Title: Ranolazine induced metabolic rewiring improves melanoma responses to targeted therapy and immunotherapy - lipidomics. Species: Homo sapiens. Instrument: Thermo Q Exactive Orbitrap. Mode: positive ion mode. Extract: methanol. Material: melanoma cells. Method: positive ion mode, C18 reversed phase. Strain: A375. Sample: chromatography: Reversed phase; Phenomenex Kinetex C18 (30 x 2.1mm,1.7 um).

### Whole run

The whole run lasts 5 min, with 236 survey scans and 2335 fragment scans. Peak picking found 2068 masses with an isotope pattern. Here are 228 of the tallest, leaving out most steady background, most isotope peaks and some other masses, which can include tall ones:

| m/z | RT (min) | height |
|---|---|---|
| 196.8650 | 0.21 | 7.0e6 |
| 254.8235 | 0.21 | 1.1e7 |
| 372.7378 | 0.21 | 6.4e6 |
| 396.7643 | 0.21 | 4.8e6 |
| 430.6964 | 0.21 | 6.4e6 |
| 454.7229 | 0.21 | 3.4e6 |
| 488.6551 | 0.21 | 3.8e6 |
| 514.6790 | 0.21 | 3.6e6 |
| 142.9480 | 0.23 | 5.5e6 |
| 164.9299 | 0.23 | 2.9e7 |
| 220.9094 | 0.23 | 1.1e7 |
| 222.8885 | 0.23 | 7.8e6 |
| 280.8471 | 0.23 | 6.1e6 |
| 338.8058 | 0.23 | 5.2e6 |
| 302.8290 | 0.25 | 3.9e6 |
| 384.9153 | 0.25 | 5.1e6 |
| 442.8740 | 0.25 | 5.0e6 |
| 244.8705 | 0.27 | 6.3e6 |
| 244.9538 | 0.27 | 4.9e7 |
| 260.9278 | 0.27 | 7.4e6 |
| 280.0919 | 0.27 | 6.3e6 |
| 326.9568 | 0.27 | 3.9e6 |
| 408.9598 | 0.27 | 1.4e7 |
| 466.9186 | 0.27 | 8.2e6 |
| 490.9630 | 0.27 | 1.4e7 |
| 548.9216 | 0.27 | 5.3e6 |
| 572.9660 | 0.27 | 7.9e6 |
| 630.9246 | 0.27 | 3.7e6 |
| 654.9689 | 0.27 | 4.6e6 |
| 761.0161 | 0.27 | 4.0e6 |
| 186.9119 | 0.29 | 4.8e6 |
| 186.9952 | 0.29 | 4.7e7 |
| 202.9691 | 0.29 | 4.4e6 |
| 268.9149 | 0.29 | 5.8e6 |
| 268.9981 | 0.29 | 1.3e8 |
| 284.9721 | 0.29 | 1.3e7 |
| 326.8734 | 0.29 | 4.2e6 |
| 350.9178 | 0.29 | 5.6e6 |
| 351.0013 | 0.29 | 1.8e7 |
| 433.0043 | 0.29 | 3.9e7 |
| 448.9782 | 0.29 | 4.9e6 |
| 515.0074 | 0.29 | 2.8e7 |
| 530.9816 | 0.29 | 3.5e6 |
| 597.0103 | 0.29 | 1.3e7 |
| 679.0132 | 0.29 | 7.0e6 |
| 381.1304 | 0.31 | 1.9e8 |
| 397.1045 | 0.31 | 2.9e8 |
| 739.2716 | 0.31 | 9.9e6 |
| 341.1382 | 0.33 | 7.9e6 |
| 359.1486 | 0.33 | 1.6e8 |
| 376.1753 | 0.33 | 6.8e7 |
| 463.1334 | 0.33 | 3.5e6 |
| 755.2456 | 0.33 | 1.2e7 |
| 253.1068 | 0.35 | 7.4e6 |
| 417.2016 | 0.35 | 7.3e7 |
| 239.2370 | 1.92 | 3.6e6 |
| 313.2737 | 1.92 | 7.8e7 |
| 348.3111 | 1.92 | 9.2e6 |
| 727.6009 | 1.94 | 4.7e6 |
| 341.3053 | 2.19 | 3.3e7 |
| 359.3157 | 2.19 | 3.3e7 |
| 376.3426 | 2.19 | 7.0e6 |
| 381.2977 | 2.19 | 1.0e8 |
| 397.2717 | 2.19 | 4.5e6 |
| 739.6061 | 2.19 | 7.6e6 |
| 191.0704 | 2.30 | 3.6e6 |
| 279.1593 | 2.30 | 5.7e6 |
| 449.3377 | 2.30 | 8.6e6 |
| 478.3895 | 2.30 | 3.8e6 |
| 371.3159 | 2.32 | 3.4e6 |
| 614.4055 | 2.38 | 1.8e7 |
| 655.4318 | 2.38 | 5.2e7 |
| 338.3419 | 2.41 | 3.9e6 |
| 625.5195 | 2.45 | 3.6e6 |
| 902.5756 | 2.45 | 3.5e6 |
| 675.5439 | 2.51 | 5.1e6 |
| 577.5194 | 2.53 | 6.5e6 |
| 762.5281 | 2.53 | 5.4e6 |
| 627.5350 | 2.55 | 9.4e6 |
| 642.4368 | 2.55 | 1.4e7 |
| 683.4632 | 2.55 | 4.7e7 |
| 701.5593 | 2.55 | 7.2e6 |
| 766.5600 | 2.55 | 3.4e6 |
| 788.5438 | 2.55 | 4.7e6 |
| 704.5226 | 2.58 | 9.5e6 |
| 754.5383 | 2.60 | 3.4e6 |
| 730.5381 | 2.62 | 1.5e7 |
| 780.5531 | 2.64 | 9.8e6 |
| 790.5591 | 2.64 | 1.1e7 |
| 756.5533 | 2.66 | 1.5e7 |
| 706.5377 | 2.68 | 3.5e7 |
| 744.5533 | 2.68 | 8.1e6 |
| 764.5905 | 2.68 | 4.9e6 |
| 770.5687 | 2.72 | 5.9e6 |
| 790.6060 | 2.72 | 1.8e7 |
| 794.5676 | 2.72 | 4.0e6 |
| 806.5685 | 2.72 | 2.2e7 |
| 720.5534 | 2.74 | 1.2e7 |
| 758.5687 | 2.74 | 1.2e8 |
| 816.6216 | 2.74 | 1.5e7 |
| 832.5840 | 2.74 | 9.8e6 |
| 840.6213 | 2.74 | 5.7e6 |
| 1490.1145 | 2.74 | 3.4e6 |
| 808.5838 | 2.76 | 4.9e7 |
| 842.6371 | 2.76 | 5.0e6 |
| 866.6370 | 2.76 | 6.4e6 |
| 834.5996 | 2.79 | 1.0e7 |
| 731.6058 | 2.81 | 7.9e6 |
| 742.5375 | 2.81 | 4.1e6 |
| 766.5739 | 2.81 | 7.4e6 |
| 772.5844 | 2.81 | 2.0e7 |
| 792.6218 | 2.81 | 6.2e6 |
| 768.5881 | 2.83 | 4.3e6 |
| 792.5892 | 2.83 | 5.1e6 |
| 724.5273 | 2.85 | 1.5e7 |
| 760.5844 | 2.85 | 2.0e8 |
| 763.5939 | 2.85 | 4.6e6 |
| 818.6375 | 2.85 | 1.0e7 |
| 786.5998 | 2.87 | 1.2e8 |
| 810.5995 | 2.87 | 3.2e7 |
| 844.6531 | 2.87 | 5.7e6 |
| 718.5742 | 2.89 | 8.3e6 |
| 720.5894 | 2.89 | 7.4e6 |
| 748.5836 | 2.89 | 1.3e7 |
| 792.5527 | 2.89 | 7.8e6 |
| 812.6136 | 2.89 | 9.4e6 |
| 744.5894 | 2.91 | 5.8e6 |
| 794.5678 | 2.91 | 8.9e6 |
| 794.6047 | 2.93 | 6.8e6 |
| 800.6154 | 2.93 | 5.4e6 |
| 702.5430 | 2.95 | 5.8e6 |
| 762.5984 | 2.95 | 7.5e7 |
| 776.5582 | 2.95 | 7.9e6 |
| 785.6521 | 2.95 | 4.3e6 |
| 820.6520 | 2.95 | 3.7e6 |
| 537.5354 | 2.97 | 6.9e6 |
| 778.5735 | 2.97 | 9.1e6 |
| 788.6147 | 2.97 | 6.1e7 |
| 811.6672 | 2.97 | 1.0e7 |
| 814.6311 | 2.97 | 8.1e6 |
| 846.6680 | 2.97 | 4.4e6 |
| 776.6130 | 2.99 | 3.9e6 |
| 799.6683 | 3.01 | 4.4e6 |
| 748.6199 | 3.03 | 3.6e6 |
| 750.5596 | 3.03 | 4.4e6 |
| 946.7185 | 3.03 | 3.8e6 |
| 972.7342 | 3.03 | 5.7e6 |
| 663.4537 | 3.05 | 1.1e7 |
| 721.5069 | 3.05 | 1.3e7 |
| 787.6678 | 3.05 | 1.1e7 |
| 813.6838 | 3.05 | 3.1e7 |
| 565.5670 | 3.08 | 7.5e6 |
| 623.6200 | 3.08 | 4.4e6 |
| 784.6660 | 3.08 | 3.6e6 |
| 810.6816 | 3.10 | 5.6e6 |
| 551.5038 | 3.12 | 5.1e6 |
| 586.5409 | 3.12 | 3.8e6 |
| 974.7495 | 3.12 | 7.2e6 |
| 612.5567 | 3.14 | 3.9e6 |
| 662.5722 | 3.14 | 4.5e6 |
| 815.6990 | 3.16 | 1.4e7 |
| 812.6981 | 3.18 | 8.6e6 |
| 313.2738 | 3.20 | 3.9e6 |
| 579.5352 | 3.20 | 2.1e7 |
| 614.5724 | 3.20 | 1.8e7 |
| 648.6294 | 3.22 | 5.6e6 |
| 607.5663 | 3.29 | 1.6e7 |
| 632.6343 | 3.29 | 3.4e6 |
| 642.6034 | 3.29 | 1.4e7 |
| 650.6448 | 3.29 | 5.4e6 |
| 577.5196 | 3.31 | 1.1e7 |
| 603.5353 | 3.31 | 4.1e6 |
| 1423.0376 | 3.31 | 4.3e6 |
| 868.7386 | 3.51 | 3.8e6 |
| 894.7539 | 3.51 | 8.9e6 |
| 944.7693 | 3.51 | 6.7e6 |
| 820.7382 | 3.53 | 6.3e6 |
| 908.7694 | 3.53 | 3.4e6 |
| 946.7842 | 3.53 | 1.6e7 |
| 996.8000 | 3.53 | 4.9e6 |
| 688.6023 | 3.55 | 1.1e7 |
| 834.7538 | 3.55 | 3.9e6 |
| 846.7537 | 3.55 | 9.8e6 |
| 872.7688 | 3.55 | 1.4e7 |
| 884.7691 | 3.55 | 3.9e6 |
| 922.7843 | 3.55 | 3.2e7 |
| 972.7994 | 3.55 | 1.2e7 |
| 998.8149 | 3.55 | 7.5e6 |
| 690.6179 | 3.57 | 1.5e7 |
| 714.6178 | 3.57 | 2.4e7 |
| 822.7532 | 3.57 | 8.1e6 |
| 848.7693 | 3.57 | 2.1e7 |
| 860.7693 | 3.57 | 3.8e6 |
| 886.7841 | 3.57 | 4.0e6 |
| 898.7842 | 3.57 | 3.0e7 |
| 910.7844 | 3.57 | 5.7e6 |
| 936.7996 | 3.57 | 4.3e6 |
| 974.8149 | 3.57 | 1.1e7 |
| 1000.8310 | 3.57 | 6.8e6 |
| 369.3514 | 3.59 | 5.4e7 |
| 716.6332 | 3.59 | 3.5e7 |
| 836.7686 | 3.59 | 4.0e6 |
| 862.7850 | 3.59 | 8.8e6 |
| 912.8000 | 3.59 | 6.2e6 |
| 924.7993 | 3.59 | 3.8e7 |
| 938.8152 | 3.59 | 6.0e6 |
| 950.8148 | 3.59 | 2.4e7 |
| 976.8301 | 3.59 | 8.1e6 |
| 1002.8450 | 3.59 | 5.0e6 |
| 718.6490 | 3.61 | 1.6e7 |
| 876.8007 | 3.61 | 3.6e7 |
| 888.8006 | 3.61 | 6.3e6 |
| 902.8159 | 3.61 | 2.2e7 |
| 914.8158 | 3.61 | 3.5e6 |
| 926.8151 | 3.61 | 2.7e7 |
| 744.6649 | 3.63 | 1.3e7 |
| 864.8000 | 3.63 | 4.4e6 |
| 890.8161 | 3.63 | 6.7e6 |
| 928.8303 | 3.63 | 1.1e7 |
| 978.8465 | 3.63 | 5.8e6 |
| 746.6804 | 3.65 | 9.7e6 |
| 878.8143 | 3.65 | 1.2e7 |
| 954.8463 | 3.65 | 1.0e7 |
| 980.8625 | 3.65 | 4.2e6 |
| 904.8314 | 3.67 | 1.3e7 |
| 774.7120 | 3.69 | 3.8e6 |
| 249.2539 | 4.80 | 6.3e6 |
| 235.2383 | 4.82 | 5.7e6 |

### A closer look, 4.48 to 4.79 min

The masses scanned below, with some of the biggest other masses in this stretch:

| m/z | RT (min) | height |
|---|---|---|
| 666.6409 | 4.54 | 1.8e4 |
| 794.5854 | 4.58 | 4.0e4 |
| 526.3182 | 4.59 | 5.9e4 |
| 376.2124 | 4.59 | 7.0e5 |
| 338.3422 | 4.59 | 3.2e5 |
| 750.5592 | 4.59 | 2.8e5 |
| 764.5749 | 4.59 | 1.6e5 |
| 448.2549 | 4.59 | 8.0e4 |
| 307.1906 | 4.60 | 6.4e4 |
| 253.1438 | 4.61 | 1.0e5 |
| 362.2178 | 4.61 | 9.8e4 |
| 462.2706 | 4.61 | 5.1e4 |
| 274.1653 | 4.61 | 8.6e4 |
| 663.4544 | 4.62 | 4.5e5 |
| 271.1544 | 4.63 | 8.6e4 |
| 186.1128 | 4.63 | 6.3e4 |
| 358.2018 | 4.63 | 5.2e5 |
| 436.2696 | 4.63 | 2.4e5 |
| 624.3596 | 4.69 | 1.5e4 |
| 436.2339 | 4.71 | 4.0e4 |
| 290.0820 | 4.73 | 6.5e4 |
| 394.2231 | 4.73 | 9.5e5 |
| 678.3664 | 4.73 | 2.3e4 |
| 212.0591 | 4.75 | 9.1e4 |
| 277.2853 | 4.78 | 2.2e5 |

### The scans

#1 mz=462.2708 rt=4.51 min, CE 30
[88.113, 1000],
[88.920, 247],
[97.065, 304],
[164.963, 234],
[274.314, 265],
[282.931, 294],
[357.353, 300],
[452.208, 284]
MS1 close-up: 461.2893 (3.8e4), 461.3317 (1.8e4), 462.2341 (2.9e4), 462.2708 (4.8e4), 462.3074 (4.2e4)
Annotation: By mass alone: 97.065 C6H9O+, 88.113 C5H14N+. No confident formula. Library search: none. The spectrum may be mixed.

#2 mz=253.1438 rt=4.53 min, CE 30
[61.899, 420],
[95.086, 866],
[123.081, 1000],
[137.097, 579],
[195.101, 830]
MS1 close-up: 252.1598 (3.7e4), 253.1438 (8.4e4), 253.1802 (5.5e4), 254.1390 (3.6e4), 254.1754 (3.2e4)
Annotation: Best ion formula, uncertain: C14H21O4+. This scan alone may not settle the call. Estimated probability 0.87. The spectrum may be mixed.
Structure candidates for C14H20O4 [M+H]+, most likely first: COC1=C(C)C(=O)C(C(=O)C(C)C)C(=O)C1(C)C: 0.10; CC1=CCC(C(=O)OC2C(=O)OCC2(C)C)CC1: 0.05; [4-(prop-2-enoyloxymethyl)cyclohexyl]methyl prop-2-enoate, C=CC(=O)OCC1CCC(COC(=O)C=C)CC1: 0.05; something else: 0.80
Peaks: m/z 95.086 C7H11+ (C7H10O4 lost); m/z 123.081 C8H11O+ (C6H10O3 lost); m/z 137.097 C9H13O+ (C5H8O3 lost)

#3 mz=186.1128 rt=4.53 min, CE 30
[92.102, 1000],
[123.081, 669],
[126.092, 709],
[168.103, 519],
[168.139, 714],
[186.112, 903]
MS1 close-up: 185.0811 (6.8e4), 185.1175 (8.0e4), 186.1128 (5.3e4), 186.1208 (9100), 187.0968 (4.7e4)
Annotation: Composition C9H16NO3+; not identified further. Estimated probability 0.91.
Peaks: m/z 123.081 C8H11O+ (CH5NO2 lost); m/z 126.092 C7H12NO+ (C2H4O2 lost); m/z 168.103 C9H14NO2+ (H2O lost); m/z 186.112 C9H16NO3+ precursor

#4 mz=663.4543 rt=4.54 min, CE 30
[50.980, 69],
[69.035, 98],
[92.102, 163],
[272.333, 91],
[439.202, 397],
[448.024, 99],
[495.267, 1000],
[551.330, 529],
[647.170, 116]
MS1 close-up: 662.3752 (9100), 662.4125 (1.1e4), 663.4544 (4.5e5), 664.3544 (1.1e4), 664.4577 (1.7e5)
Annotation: Likely Tris(2,4-di-tert-butylphenyl)phosphate, CC(C)(C)c1ccc(OP(=O)(Oc2ccc(C(C)(C)C)cc2C(C)(C)C)Oc2ccc(C(C)(C)C)cc2C(C)(C)C)c(C(C)(C)C)c1 or a close isomer (C42H63O4P, [M+H]+). Estimated probability 0.77.
Structure candidates for C42H63O4P [M+H]+, most likely first: Tris(2,4-di-tert-butylphenyl)phosphate, CC(C)(C)c1ccc(OP(=O)(Oc2ccc(C(C)(C)C)cc2C(C)(C)C)Oc2ccc(C(C)(C)C)cc2C(C)(C)C)c(C(C)(C)C)c1: 0.47; something else: 0.53
Peaks: m/z 69.035 C4H5O+; m/z 495.267 C30H40O4P+ (C12H24 lost); m/z 551.330 C34H48O4P+ (C8H16 lost)

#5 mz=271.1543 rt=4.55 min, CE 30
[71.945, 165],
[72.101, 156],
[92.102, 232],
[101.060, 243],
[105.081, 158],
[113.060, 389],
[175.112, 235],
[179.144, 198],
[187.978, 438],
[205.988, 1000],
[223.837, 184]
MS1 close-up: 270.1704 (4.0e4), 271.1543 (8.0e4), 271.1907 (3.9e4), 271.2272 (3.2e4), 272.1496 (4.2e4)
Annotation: Best ion formula, uncertain: C14H23O5+. This ion alone may not settle the call. Much of the strong signal is not assigned to this ion. The spectrum may be mixed.

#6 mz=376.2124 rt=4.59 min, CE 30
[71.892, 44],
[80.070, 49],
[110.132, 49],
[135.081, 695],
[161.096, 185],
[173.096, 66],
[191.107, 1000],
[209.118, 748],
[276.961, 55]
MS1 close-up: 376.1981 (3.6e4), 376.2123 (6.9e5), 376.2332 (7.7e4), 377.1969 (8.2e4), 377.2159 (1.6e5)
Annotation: Composition C21H30NO5+; not identified further. This ion alone may not settle the call. Estimated probability 0.98.
Peaks: m/z 135.081 C9H11O+; m/z 161.096 C11H13O+; m/z 209.118 C12H17O3+ (C9H13NO2 lost)

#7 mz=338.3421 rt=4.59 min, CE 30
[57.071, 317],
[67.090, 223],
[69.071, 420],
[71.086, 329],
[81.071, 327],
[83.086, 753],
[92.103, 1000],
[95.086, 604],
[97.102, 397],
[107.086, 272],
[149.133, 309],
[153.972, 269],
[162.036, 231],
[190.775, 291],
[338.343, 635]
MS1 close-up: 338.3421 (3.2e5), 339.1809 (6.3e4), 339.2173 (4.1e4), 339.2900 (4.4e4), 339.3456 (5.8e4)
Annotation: Composition C22H44NO+; not identified further. Estimated probability 0.92.
Peaks: m/z 57.071 C4H9+; m/z 69.071 C5H9+; m/z 71.086 C5H11+; m/z 81.071 C6H9+; m/z 83.086 C6H11+; m/z 95.086 C7H11+; m/z 97.102 C7H13+; m/z 107.086 C8H11+; m/z 149.133 C11H17+; m/z 338.343 C22H44NO+ precursor

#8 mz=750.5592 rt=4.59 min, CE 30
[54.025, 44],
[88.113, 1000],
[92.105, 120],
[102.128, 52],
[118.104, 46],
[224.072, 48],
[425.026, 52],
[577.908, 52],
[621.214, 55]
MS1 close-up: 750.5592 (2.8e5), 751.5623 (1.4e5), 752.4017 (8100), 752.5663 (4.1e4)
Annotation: By mass alone: 102.128 C6H16N+, 88.113 C5H14N+. No confident formula. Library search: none.

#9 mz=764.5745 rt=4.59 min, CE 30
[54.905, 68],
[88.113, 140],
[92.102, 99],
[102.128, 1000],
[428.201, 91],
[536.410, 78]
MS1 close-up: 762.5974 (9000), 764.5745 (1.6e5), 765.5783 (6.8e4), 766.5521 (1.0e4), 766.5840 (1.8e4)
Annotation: By mass alone: 102.128 C6H16N+, 88.113 C5H14N+. No confident formula. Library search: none.

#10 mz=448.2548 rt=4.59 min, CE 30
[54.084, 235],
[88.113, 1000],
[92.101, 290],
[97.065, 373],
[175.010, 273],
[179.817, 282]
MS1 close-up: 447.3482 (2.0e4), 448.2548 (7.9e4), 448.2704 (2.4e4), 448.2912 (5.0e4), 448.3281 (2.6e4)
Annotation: By mass alone: 97.065 C6H9O+, 88.113 C5H14N+. Candidate ion formulas, none certain: C21H38NO9+ 0.45. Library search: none. The spectrum may be mixed.

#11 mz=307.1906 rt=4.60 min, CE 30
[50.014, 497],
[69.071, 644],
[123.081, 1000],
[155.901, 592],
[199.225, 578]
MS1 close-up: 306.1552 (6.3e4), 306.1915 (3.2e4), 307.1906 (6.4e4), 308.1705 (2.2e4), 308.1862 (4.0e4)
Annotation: Best ion formula, uncertain: C18H27O4+. The spectrum may be mixed.

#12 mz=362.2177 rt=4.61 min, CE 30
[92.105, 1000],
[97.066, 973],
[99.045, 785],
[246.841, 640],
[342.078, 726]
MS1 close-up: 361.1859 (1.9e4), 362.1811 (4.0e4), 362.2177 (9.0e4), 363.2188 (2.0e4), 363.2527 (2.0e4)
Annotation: Ion C17H32NO7+, likely [M+NH4]+ of C17H28O7; structure open. Much of the strong signal is not assigned to this ion.

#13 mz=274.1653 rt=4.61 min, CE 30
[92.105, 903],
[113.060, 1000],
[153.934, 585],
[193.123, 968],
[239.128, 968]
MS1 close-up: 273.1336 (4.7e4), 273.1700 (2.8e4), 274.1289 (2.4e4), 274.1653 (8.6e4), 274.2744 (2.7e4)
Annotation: Composition C13H24NO5+; not identified further. This scan alone may not settle the call.

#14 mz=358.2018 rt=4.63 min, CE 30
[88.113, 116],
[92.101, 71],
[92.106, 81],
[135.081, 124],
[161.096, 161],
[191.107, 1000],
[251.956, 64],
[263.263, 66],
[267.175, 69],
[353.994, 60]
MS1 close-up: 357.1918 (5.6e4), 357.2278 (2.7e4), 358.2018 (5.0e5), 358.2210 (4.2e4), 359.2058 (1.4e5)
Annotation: [M+NH4]+ of C21H24O4, probably Bisphenol A diglycidyl ether, CC(C)(c1ccc(OCC2CO2)cc1)c1ccc(OCC2CO2)cc1. Estimated probability 0.86. Class: Benzene and substituted derivatives.
Structure candidates for C21H24O4 [M+NH4]+, most likely first: Bisphenol A diglycidyl ether, CC(C)(c1ccc(OCC2CO2)cc1)c1ccc(OCC2CO2)cc1: 0.86; something else: 0.14
Peaks: m/z 135.081 C9H11O+; m/z 191.107 C12H15O2+ (*C(C)(C)c1ccc(OCC2CO2)cc1); m/z 267.175 C19H23O+ (C2H5NO3 lost)

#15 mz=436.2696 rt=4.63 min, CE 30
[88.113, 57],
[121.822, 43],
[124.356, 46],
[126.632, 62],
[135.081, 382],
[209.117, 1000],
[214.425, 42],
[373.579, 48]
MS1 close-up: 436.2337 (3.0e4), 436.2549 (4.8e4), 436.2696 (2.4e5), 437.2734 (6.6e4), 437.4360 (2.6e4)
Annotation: Ion C24H38NO6+, likely [M+NH4]+ of C24H34O6; structure open. Estimated probability 0.96. Class: Benzene and substituted derivatives.
Structure candidates for C24H34O6 [M+NH4]+, most likely first: CC(C)OCC(O)COc1ccc(C(C)(C)c2ccc(OCC(O)CO)cc2)cc1: 0.46; something else: 0.54
Peaks: m/z 135.081 C9H11O+; m/z 209.117 C12H17O3+

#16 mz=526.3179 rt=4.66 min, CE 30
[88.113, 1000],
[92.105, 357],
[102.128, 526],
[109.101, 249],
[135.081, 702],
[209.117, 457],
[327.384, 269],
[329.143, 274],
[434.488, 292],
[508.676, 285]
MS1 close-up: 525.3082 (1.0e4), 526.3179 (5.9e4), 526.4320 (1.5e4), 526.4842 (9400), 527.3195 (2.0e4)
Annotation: By mass alone: 109.101 C8H13+, 102.128 C6H16N+, 88.113 C5H14N+. No confident formula. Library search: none. The spectrum may be mixed.

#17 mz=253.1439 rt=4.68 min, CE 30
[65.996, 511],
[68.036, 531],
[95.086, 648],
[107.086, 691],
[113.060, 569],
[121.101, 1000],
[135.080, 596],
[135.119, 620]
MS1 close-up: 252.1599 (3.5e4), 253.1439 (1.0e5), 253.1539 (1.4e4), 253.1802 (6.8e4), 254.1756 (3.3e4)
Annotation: Best ion formula, uncertain: C14H21O4+. This scan alone may not settle the call. Estimated probability 0.77. The spectrum may be mixed.
Structure candidates, most likely first: COC(=O)CC(C=O)CC1=CCCC(C)(C)C1=O as [M+H]+: 0.07; CC(=O)OCC=C(C)C1OC(=O)C(C)(C)C(O)C1C as [M+H-H2O]+: 0.04; something else: 0.89
Peaks: m/z 95.086 C7H11+ (C7H10O4 lost); m/z 107.086 C8H11+ (C6H10O4 lost); m/z 113.060 C6H9O2+ (C8H12O2 lost); m/z 121.101 C9H13+ (C5H8O4 lost); m/z 135.080 C9H11O+ (C5H10O3 lost)

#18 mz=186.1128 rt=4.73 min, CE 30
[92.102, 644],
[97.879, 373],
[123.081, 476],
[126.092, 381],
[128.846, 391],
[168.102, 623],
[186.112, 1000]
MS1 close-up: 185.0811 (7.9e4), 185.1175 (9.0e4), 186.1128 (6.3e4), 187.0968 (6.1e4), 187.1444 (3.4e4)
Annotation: Ion C9H16NO3+, likely [M+H]+ of C9H15NO3; structure open.

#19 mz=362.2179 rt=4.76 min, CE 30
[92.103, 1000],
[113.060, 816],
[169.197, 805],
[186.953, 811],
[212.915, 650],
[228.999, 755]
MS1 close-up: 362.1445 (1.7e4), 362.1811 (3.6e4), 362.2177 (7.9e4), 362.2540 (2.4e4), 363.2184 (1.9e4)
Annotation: Best ion formula, uncertain: C17H32NO7+. This scan alone may not settle the call. Much of the strong signal is not assigned to this ion. The spectrum may be mixed.

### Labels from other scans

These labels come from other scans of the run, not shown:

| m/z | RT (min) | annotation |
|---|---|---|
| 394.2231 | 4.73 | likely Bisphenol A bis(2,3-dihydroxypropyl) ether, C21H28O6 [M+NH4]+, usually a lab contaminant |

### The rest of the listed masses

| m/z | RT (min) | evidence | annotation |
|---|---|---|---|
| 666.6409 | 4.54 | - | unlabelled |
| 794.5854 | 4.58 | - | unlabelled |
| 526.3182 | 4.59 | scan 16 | unlabelled |
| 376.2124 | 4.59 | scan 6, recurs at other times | probably C21H30NO5+ (perhaps background, or a peak's tail) |
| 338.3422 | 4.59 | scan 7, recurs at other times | C22H44NO+ (perhaps background, or a peak's tail) |
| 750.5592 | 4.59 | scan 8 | unlabelled |
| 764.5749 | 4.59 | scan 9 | unlabelled |
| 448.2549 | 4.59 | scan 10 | unlabelled |
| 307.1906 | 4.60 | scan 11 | tentatively C18H27O4+ (the spectrum may be mixed) |
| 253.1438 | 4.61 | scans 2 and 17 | tentatively C14H21O4+ (the spectrum may be mixed) |
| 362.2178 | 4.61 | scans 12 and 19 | probably C17H28O7 [M+NH4]+ (the spectrum may be mixed) |
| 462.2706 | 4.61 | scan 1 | unlabelled |
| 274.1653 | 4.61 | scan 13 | probably C13H24NO5+ |
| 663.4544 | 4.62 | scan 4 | likely Tris(2,4-di-tert-butylphenyl)phosphate or an isomer, C42H63O4P [M+H]+, usually a lab contaminant |
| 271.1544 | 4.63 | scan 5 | tentatively C14H23O5+ (the spectrum may be mixed) |
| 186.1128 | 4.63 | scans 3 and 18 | probably C9H15NO3 [M+H]+ |
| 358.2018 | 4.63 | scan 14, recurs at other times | likely Bisphenol A diglycidyl ether, C21H24O4 [M+NH4]+, usually a lab contaminant (perhaps background, or a peak's tail) |
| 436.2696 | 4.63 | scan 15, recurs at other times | probably C24H34O6 [M+NH4]+ (perhaps background, or a peak's tail) |
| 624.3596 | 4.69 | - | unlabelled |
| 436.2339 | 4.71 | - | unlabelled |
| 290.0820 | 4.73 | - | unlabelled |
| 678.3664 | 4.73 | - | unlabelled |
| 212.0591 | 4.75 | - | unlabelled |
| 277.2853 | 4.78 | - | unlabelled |